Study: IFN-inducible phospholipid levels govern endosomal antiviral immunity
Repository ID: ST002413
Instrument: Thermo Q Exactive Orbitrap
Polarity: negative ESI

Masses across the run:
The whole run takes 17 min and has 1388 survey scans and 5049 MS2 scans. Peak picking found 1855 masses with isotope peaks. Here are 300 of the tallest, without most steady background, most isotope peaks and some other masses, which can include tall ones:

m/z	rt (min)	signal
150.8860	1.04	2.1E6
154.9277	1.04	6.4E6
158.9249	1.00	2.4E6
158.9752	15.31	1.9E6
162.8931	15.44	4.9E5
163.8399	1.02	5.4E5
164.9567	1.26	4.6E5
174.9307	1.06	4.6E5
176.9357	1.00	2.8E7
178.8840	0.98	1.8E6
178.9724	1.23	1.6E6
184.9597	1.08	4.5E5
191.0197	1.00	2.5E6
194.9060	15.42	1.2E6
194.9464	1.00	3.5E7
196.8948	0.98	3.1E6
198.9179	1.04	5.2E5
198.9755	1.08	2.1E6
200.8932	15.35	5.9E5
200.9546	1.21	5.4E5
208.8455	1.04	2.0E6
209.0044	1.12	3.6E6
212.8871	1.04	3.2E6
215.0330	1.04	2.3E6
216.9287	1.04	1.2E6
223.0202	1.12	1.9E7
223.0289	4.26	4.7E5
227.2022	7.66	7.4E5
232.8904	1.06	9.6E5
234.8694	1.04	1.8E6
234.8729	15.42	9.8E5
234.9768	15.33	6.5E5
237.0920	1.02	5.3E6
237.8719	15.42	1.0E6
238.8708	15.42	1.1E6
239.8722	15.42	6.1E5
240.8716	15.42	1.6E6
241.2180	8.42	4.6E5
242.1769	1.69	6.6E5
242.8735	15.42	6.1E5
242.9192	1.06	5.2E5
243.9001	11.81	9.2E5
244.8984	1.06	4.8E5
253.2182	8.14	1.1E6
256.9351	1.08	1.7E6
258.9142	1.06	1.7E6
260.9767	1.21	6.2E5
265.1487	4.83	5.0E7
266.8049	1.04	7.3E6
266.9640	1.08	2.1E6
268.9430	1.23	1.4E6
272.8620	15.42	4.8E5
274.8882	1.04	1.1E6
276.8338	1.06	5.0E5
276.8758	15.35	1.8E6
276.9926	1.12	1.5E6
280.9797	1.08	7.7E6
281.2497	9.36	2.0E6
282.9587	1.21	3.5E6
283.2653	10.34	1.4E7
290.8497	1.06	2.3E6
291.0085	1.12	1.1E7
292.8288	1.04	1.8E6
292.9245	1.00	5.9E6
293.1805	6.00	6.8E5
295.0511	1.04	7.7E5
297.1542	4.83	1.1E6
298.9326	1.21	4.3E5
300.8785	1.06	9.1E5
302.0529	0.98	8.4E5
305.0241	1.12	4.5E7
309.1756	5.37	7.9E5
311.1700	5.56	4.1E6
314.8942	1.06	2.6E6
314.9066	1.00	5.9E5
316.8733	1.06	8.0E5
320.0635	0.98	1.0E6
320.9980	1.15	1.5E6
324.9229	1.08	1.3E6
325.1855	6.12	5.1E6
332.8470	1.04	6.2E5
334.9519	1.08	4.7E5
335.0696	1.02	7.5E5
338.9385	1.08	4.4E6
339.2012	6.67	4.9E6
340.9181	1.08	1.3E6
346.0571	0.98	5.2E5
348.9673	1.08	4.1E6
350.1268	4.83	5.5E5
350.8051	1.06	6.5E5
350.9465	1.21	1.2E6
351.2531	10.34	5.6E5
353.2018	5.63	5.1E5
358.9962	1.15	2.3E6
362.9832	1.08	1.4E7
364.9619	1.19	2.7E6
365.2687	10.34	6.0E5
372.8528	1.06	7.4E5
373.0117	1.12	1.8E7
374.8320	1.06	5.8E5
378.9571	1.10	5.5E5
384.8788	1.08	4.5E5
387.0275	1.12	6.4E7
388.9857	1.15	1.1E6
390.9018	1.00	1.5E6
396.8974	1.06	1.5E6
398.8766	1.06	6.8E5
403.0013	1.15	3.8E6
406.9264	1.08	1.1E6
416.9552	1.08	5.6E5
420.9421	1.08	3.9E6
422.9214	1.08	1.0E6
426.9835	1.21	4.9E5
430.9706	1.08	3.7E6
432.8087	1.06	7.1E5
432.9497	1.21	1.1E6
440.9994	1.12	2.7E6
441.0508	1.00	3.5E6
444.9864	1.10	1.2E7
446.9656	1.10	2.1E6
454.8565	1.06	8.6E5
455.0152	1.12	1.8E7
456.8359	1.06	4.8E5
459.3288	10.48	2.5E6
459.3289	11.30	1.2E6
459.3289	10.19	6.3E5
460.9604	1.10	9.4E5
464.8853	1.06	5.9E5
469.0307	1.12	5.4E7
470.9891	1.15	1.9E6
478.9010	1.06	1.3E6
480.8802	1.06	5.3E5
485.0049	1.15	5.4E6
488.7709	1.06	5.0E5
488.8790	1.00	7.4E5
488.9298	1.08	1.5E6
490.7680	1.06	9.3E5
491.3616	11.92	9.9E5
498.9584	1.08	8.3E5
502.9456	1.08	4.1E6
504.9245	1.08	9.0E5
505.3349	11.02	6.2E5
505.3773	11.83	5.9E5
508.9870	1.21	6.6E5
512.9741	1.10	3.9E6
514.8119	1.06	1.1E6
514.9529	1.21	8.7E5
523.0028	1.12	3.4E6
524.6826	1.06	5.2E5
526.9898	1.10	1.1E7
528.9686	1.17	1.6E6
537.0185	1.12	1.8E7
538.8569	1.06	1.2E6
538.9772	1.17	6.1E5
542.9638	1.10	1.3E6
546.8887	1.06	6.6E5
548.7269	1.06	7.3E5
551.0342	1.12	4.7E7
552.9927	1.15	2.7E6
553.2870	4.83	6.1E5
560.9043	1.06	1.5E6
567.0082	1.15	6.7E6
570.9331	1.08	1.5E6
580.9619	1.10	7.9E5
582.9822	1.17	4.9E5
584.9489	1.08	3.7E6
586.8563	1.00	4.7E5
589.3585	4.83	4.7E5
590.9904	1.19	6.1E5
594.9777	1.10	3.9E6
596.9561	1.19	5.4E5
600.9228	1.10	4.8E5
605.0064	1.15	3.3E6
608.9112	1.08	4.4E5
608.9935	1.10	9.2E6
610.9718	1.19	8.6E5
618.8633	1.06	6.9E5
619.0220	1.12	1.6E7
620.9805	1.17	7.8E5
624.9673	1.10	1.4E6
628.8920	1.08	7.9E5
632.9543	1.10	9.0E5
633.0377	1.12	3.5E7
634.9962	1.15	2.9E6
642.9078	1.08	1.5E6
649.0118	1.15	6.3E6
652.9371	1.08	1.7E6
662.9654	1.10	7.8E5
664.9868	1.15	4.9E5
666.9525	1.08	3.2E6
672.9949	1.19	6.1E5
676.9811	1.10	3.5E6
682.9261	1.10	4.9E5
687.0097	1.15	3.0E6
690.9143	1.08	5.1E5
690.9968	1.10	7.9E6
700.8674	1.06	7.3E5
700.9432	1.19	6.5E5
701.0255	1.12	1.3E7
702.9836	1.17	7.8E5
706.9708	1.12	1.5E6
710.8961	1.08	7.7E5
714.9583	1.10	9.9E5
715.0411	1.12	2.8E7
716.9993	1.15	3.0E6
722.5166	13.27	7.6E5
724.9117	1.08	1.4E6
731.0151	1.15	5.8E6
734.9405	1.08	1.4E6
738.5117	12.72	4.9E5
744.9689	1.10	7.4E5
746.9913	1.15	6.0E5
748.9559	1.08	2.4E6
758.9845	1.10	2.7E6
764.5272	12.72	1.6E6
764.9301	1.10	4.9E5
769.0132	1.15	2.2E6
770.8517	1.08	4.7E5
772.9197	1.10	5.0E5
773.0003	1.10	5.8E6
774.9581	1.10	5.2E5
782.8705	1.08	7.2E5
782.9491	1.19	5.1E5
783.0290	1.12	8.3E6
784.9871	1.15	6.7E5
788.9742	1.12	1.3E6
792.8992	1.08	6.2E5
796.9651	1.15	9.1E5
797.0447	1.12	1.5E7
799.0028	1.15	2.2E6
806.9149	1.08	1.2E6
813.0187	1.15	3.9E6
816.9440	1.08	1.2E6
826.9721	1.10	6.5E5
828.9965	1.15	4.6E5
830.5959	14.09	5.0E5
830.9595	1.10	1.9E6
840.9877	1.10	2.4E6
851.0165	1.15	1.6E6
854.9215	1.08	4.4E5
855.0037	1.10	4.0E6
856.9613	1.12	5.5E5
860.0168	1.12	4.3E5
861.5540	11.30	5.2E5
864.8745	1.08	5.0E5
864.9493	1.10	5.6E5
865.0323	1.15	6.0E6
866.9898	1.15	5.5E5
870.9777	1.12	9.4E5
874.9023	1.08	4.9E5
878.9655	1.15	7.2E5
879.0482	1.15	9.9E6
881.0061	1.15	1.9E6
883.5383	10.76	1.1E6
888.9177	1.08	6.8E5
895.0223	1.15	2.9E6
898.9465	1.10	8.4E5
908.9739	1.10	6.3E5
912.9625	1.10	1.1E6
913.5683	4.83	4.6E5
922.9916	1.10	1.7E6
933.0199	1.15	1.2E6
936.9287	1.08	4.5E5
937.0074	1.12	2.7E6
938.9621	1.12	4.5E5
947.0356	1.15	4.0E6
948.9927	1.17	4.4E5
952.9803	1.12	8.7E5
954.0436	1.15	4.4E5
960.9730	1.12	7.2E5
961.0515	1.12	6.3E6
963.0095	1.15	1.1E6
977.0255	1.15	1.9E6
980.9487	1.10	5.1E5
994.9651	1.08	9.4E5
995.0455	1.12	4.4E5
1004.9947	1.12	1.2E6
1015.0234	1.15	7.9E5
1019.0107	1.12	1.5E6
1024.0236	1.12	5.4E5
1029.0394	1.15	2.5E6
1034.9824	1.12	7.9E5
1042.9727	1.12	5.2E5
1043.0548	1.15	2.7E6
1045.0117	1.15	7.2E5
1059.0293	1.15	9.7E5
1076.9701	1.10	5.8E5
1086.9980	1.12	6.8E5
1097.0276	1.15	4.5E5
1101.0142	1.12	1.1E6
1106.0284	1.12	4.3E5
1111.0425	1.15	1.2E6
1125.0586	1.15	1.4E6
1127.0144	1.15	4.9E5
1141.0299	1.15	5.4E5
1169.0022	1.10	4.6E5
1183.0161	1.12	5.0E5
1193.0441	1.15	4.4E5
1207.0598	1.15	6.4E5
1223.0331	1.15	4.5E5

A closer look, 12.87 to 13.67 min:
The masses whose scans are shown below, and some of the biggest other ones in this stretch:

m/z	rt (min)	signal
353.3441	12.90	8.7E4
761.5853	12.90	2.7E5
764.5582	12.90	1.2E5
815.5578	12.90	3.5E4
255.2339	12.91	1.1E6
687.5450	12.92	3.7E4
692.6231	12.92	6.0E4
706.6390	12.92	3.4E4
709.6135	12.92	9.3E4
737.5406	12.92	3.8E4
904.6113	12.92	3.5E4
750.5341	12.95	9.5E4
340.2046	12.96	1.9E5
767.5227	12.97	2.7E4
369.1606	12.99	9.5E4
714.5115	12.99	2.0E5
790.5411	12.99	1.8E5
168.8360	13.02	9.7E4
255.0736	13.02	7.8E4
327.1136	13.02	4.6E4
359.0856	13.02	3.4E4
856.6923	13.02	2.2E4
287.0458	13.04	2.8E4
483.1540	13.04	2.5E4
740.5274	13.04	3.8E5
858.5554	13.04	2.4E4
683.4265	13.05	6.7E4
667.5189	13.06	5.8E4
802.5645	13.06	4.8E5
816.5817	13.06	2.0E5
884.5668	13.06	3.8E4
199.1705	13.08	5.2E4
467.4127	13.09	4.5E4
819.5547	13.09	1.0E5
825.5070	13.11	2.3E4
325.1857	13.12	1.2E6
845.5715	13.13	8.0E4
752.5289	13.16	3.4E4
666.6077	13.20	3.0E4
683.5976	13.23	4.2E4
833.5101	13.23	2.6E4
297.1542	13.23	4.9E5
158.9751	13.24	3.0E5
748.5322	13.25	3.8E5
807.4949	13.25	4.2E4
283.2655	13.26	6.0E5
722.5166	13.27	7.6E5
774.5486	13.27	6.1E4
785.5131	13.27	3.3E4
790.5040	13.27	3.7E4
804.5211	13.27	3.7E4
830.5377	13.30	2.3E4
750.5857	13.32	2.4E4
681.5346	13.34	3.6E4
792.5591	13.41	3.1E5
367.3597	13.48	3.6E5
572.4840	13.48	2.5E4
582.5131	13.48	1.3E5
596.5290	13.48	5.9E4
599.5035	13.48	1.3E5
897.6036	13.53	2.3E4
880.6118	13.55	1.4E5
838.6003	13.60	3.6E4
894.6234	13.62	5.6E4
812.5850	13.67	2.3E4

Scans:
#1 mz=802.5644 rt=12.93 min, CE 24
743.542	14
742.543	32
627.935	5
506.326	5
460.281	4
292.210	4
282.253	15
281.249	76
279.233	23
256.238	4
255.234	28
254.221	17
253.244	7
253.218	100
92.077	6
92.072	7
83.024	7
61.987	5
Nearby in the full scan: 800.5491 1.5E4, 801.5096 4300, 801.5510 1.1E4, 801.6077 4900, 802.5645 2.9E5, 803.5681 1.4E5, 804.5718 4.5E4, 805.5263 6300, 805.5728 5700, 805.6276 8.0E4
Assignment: Lipid: PC 16:1_18:1 (C42H80NO8P, [M+HCOO]-). Double-bond positions are not determined.

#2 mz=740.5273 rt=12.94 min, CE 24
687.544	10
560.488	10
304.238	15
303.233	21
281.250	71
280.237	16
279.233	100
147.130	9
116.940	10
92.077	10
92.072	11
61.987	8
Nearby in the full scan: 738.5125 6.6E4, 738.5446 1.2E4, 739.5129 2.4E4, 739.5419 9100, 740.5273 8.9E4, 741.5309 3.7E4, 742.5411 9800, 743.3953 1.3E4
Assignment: Likely formula C41H76NO8P ([M-H]-, ion C41H75NO8P-). Likely class: Glycerophospholipids.

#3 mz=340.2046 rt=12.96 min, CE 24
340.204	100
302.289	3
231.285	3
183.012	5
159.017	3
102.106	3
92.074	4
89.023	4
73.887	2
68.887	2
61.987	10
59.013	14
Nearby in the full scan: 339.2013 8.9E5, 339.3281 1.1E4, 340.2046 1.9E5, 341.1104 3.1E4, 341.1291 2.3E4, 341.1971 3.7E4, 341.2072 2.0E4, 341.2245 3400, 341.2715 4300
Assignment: Ion formula probably C19H31O3S-. The selected precursor is its M+1 isotope peak.

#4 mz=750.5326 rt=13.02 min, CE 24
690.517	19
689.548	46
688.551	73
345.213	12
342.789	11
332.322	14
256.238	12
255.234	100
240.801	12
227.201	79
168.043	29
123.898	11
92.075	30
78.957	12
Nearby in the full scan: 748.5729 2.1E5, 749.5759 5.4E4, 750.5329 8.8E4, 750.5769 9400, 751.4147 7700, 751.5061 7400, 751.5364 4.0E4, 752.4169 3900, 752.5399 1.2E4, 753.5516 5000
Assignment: Likely formula C38H76NO8P ([M+HCOO]-, ion C39H77NO10P-).

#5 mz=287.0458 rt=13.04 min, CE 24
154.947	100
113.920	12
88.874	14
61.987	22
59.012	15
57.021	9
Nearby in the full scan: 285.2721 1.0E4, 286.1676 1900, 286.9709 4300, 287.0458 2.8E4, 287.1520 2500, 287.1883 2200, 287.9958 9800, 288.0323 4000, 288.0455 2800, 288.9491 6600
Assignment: Reads as inorganic or metal-containing ion.

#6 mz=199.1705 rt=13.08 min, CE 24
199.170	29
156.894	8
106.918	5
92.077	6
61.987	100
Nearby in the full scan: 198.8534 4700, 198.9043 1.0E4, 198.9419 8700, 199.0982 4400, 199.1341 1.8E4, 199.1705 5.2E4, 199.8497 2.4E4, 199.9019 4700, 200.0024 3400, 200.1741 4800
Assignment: Reads as inorganic or metal-containing ion. The spectrum may be mixed.

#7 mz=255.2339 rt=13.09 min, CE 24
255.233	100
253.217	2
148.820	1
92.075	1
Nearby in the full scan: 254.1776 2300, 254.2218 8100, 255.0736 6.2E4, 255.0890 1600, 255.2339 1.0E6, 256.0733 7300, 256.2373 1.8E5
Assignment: Ion formula probably C16H31O2-. Possibly formed in the source.

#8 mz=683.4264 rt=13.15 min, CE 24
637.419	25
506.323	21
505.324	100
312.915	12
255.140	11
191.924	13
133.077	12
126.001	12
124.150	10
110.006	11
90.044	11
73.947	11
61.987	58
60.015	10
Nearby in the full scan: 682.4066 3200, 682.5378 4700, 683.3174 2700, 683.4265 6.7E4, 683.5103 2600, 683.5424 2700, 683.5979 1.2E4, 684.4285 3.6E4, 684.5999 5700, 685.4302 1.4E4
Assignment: Neutral losses: CH2O2 to 637.419.

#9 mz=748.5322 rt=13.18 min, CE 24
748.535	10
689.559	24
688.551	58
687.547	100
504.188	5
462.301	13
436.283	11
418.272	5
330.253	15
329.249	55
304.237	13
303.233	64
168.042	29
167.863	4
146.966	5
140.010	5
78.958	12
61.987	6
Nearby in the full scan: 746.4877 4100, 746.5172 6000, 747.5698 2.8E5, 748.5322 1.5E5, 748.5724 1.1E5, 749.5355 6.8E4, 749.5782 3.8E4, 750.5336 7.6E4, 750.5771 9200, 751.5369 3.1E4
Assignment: Composition C43H75NO7P-; not identified further.

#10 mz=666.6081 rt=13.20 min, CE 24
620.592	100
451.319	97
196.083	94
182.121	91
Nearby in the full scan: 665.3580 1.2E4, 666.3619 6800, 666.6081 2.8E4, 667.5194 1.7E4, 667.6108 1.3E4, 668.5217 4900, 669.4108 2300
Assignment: Ion formula probably C41H80NO5-. Much of the strong signal is not assigned to this ion.

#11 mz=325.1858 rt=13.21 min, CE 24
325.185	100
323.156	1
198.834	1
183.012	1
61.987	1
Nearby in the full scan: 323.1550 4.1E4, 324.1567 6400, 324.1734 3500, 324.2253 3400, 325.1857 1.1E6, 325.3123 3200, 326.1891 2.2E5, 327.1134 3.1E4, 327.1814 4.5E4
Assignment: Composition C18H29O3S-; not identified further. This scan alone may not settle the call.

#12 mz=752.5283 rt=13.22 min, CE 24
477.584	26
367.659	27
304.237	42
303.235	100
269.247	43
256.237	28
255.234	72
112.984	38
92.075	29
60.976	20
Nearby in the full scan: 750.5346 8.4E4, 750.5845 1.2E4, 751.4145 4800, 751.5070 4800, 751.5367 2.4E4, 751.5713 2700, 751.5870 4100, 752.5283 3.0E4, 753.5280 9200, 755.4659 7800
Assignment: Ion formula probably C42H75NO8P-.

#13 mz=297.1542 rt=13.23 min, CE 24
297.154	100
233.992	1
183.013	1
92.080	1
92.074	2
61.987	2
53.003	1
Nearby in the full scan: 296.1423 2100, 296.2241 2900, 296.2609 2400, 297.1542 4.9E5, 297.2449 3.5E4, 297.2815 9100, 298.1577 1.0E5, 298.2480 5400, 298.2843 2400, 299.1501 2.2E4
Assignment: Composition C16H25O3S-; not identified further.

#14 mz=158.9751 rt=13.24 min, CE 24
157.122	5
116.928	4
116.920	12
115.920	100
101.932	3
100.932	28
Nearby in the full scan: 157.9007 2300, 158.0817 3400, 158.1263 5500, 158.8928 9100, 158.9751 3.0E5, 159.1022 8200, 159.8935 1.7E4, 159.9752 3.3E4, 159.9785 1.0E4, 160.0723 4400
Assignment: Reads as inorganic or metal-containing ion.

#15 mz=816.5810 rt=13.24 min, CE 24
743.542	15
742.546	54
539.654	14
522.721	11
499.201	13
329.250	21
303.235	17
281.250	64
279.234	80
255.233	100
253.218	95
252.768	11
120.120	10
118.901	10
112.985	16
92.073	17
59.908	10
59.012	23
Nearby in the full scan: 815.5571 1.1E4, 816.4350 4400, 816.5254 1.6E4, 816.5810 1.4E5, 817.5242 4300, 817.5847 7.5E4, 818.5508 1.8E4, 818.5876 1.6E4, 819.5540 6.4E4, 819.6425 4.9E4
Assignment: Likely formula C42H80NO8P ([M+CH3COO]-, ion C44H83NO10P-). Likely class: Glycerophospholipids.

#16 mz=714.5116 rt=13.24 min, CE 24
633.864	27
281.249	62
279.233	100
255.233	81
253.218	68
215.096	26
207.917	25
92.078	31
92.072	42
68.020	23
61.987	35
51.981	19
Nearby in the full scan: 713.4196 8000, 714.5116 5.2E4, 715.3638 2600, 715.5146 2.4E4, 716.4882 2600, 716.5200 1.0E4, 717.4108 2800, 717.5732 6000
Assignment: Assigned product ions: 279.233 C18H31O2-, 255.233 C16H31O2-, 253.218 C16H29O2-. Composition C39H73NO8P-; not identified further. Likely class: Glycerophospholipids.

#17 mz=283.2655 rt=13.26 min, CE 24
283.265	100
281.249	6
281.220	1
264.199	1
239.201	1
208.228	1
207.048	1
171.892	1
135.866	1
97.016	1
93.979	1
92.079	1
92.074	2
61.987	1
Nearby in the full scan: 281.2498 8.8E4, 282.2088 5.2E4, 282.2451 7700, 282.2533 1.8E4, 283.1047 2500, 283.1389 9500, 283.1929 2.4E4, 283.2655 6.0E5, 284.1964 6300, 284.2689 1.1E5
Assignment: Composition C18H35O2-; not identified further. This scan alone may not settle the call.

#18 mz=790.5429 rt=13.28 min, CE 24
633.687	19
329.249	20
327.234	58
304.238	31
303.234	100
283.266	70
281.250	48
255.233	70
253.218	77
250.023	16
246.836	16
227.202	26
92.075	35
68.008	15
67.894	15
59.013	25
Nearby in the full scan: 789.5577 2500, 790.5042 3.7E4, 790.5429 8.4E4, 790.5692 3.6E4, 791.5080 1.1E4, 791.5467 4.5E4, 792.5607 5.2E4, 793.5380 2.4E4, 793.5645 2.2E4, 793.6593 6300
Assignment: Fragment formulas: 327.234 C22H31O2-, 255.233 C16H31O2-, 253.218 C16H29O2-. Probably PE 40:6, C45H78NO8P, as [M-H]-.

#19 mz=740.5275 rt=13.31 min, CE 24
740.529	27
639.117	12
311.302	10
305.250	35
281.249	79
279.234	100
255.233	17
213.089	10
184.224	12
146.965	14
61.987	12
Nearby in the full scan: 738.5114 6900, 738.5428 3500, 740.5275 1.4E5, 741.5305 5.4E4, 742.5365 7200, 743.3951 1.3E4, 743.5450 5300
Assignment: Composition C41H75NO8P-; not identified further. Likely class: Glycerophospholipids.

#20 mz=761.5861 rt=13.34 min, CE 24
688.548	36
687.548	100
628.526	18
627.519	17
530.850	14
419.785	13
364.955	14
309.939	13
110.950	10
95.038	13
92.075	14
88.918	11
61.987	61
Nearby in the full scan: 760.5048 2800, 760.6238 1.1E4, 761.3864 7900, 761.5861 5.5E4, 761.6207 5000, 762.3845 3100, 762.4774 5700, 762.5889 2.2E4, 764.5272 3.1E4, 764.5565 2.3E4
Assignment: Ion formula probably C41H82N2O8P-.

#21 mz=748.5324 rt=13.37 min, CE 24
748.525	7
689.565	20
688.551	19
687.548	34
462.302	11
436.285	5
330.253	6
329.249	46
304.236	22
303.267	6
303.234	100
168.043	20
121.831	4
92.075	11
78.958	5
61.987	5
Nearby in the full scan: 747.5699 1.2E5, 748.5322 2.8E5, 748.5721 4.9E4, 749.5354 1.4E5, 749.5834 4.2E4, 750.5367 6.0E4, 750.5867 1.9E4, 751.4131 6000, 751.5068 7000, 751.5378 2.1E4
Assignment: Likely formula C43H76NO7P ([M-H]-, ion C43H75NO7P-). Likely class: Glycerophospholipids.

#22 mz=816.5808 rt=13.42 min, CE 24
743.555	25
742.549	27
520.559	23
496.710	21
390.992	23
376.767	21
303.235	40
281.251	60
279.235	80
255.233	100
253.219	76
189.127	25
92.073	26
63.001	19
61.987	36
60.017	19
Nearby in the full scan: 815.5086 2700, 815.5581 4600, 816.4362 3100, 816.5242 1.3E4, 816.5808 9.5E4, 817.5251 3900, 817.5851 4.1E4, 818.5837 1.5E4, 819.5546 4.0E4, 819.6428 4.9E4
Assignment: Composition C44H83NO10P-; not identified further.

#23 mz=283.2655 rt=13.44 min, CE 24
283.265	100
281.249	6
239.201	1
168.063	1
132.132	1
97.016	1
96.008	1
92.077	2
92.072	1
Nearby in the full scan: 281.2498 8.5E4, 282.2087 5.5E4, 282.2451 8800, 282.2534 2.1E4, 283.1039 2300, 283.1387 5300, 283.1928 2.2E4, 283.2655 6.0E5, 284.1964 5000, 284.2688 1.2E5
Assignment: Composition C18H35O2-; not identified further. Possibly formed in the source.

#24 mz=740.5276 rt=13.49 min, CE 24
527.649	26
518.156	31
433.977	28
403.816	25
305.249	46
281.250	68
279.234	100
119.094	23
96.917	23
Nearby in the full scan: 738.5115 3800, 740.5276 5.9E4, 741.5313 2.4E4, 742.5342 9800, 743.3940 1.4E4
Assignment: Likely formula C41H76NO8P ([M-H]-, ion C41H75NO8P-).

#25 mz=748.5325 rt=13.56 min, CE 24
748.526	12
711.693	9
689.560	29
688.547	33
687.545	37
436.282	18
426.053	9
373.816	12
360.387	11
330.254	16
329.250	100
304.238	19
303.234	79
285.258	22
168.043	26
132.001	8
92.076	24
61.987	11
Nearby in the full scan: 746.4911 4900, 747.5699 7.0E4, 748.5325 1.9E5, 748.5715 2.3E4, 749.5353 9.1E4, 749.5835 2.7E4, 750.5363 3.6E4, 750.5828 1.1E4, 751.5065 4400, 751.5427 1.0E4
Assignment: Composition C43H75NO7P-; not identified further. Likely class: Glycerophospholipids.

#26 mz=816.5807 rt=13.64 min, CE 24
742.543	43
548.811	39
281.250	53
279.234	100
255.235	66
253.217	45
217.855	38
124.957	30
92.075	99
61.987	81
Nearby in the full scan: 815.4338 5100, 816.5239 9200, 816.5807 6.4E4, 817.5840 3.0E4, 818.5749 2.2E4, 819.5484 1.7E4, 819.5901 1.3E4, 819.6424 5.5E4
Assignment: Peaks explained: 281.250 C18H33O2-, 279.234 C18H31O2-, 253.217 C16H29O2-. [M+CH3COO]- of PC 16:1_18:1, C42H80NO8P (rule-based lipid annotation). Chain lengths come from the fragments; sn-positions and double-bond positions are open.

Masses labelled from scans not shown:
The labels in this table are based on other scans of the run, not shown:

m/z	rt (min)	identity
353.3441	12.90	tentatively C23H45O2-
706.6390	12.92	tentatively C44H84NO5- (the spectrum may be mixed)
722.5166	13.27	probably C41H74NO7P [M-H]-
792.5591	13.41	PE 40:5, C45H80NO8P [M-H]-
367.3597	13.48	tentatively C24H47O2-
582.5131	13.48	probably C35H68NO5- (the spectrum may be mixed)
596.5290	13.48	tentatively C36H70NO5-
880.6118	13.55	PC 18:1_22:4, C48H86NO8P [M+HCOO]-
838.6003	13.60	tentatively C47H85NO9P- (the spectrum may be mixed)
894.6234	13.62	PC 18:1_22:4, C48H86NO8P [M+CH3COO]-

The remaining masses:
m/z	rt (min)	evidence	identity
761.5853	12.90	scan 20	tentatively C41H82N2O8P-, which with 737.5406, 764.5582 and 815.5578 fits [M+CH3COO]- of C39H79N2O6P
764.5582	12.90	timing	probably [M+NO3]- of the molecule that gives 761.5853 (tentatively C39H79N2O6P)
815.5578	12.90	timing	probably [M+CF3COO]- of the molecule that gives 761.5853 (tentatively C39H79N2O6P)
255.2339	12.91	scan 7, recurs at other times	tentatively C16H31O2- (perhaps background, or a peak's tail)
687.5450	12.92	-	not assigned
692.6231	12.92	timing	probably [M+HCOO]- of the molecule that gives 706.6390 (tentatively C42H81NO3)
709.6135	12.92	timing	probably [M+NO3]- of the molecule that gives 706.6390 (tentatively C42H81NO3)
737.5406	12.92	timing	probably [M+Cl]- of the molecule that gives 761.5853 (tentatively C39H79N2O6P)
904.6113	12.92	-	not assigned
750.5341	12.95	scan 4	probably C38H76NO8P [M+HCOO]-
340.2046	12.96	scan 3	perhaps an isotope peak of C19H31O3S-
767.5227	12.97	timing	probably [M+NO3]- of the molecule that gives 750.5341 (C38H76NO8P)
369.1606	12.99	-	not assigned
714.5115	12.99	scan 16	C39H73NO8P-
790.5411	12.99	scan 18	likely PE 40:6, C45H78NO8P [M-H]-
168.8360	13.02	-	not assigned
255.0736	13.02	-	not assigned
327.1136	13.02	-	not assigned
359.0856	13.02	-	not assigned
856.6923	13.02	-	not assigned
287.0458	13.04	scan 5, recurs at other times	probably an inorganic or metal-containing ion (perhaps background, or a peak's tail)
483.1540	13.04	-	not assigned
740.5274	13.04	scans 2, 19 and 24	probably C41H76NO8P [M-H]-
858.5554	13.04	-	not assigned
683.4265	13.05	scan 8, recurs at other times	not assigned (perhaps background, or a peak's tail)
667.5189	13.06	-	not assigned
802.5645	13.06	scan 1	PC 16:1_18:1, C42H80NO8P [M+HCOO]-
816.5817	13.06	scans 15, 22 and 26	PC 16:1_18:1, C42H80NO8P [M+CH3COO]-
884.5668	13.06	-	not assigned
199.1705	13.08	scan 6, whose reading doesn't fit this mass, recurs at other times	not assigned (perhaps background, or a peak's tail)
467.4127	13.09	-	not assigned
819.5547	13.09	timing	probably [M+NO3]- of the molecule that gives 802.5645 (PC 16:1_18:1)
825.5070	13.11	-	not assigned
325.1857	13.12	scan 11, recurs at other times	probably C18H29O3S- (perhaps background, or a peak's tail)
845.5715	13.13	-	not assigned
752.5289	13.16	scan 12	tentatively C42H75NO8P-
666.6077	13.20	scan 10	tentatively C41H80NO5- (the spectrum may be mixed)
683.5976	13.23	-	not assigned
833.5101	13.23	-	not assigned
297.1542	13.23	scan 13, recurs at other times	probably C16H25O3S- (perhaps background, or a peak's tail)
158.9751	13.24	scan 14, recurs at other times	probably an inorganic or metal-containing ion (perhaps background, or a peak's tail)
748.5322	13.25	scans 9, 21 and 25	probably C43H76NO7P [M-H]-
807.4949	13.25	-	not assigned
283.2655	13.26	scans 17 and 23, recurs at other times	probably C18H35O2- (perhaps background, or a peak's tail)
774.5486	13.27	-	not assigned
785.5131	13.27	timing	probably [M+NO3]- of the molecule that gives 722.5166 (C41H74NO7P)
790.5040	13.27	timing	probably [M-H+HCOONa]- of the molecule that gives 722.5166 (C41H74NO7P)
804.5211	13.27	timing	probably [M-H+CH3COONa]- of the molecule that gives 722.5166 (C41H74NO7P)
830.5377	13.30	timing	probably [M-H+CH3COONa]- of the molecule that gives 748.5322 (C43H76NO7P)
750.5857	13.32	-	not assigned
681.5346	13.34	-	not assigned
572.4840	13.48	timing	probably [M+Cl]- of the molecule that gives 582.5131 (C34H67NO3)
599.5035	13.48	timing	probably [M+NO3]- of the molecule that gives 582.5131 (C34H67NO3)
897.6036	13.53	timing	probably [M+NO3]- of the molecule that gives 880.6118 (PC 18:1_22:4)
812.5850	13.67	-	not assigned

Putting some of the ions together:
- At 12.90 min, 4 masses probably come from one molecule, C39H79N2O6P: 761.5853 [M+CH3COO]-, 737.5406 [M+Cl]-, 764.5582 [M+NO3]- and 815.5578 [M+CF3COO]-.
- At 12.92 min, 3 masses probably come from one molecule, C42H81NO3: 706.6390 [M+CH3COO]-, 692.6231 [M+HCOO]- and 709.6135 [M+NO3]-.
- At 12.95 min, 2 masses probably come from one molecule, C38H76NO8P: 750.5341 [M+HCOO]- and 767.5227 [M+NO3]-.
- At 13.06 min, 2 masses probably come from one molecule, PC 16:1_18:1 (C42H80NO8P): 802.5645 [M+HCOO]- and 819.5547 [M+NO3]-.
- At 13.25 min, 2 masses probably come from one molecule, C43H76NO7P: 748.5322 [M-H]- and 830.5377 [M-H+CH3COONa]-.
- At 13.27 min, 4 masses probably come from one molecule, C41H74NO7P: 722.5166 [M-H]-, 785.5131 [M+NO3]-, 790.5040 [M-H+HCOONa]- and 804.5211 [M-H+CH3COONa]-.
- At 13.48 min, 3 masses probably come from one molecule, C34H67NO3: 582.5131 [M+HCOO]-, 572.4840 [M+Cl]- and 599.5035 [M+NO3]-.
- At 13.55 min, 2 masses probably come from one molecule, PC 18:1_22:4 (C48H86NO8P): 880.6118 [M+HCOO]- and 897.6036 [M+NO3]-.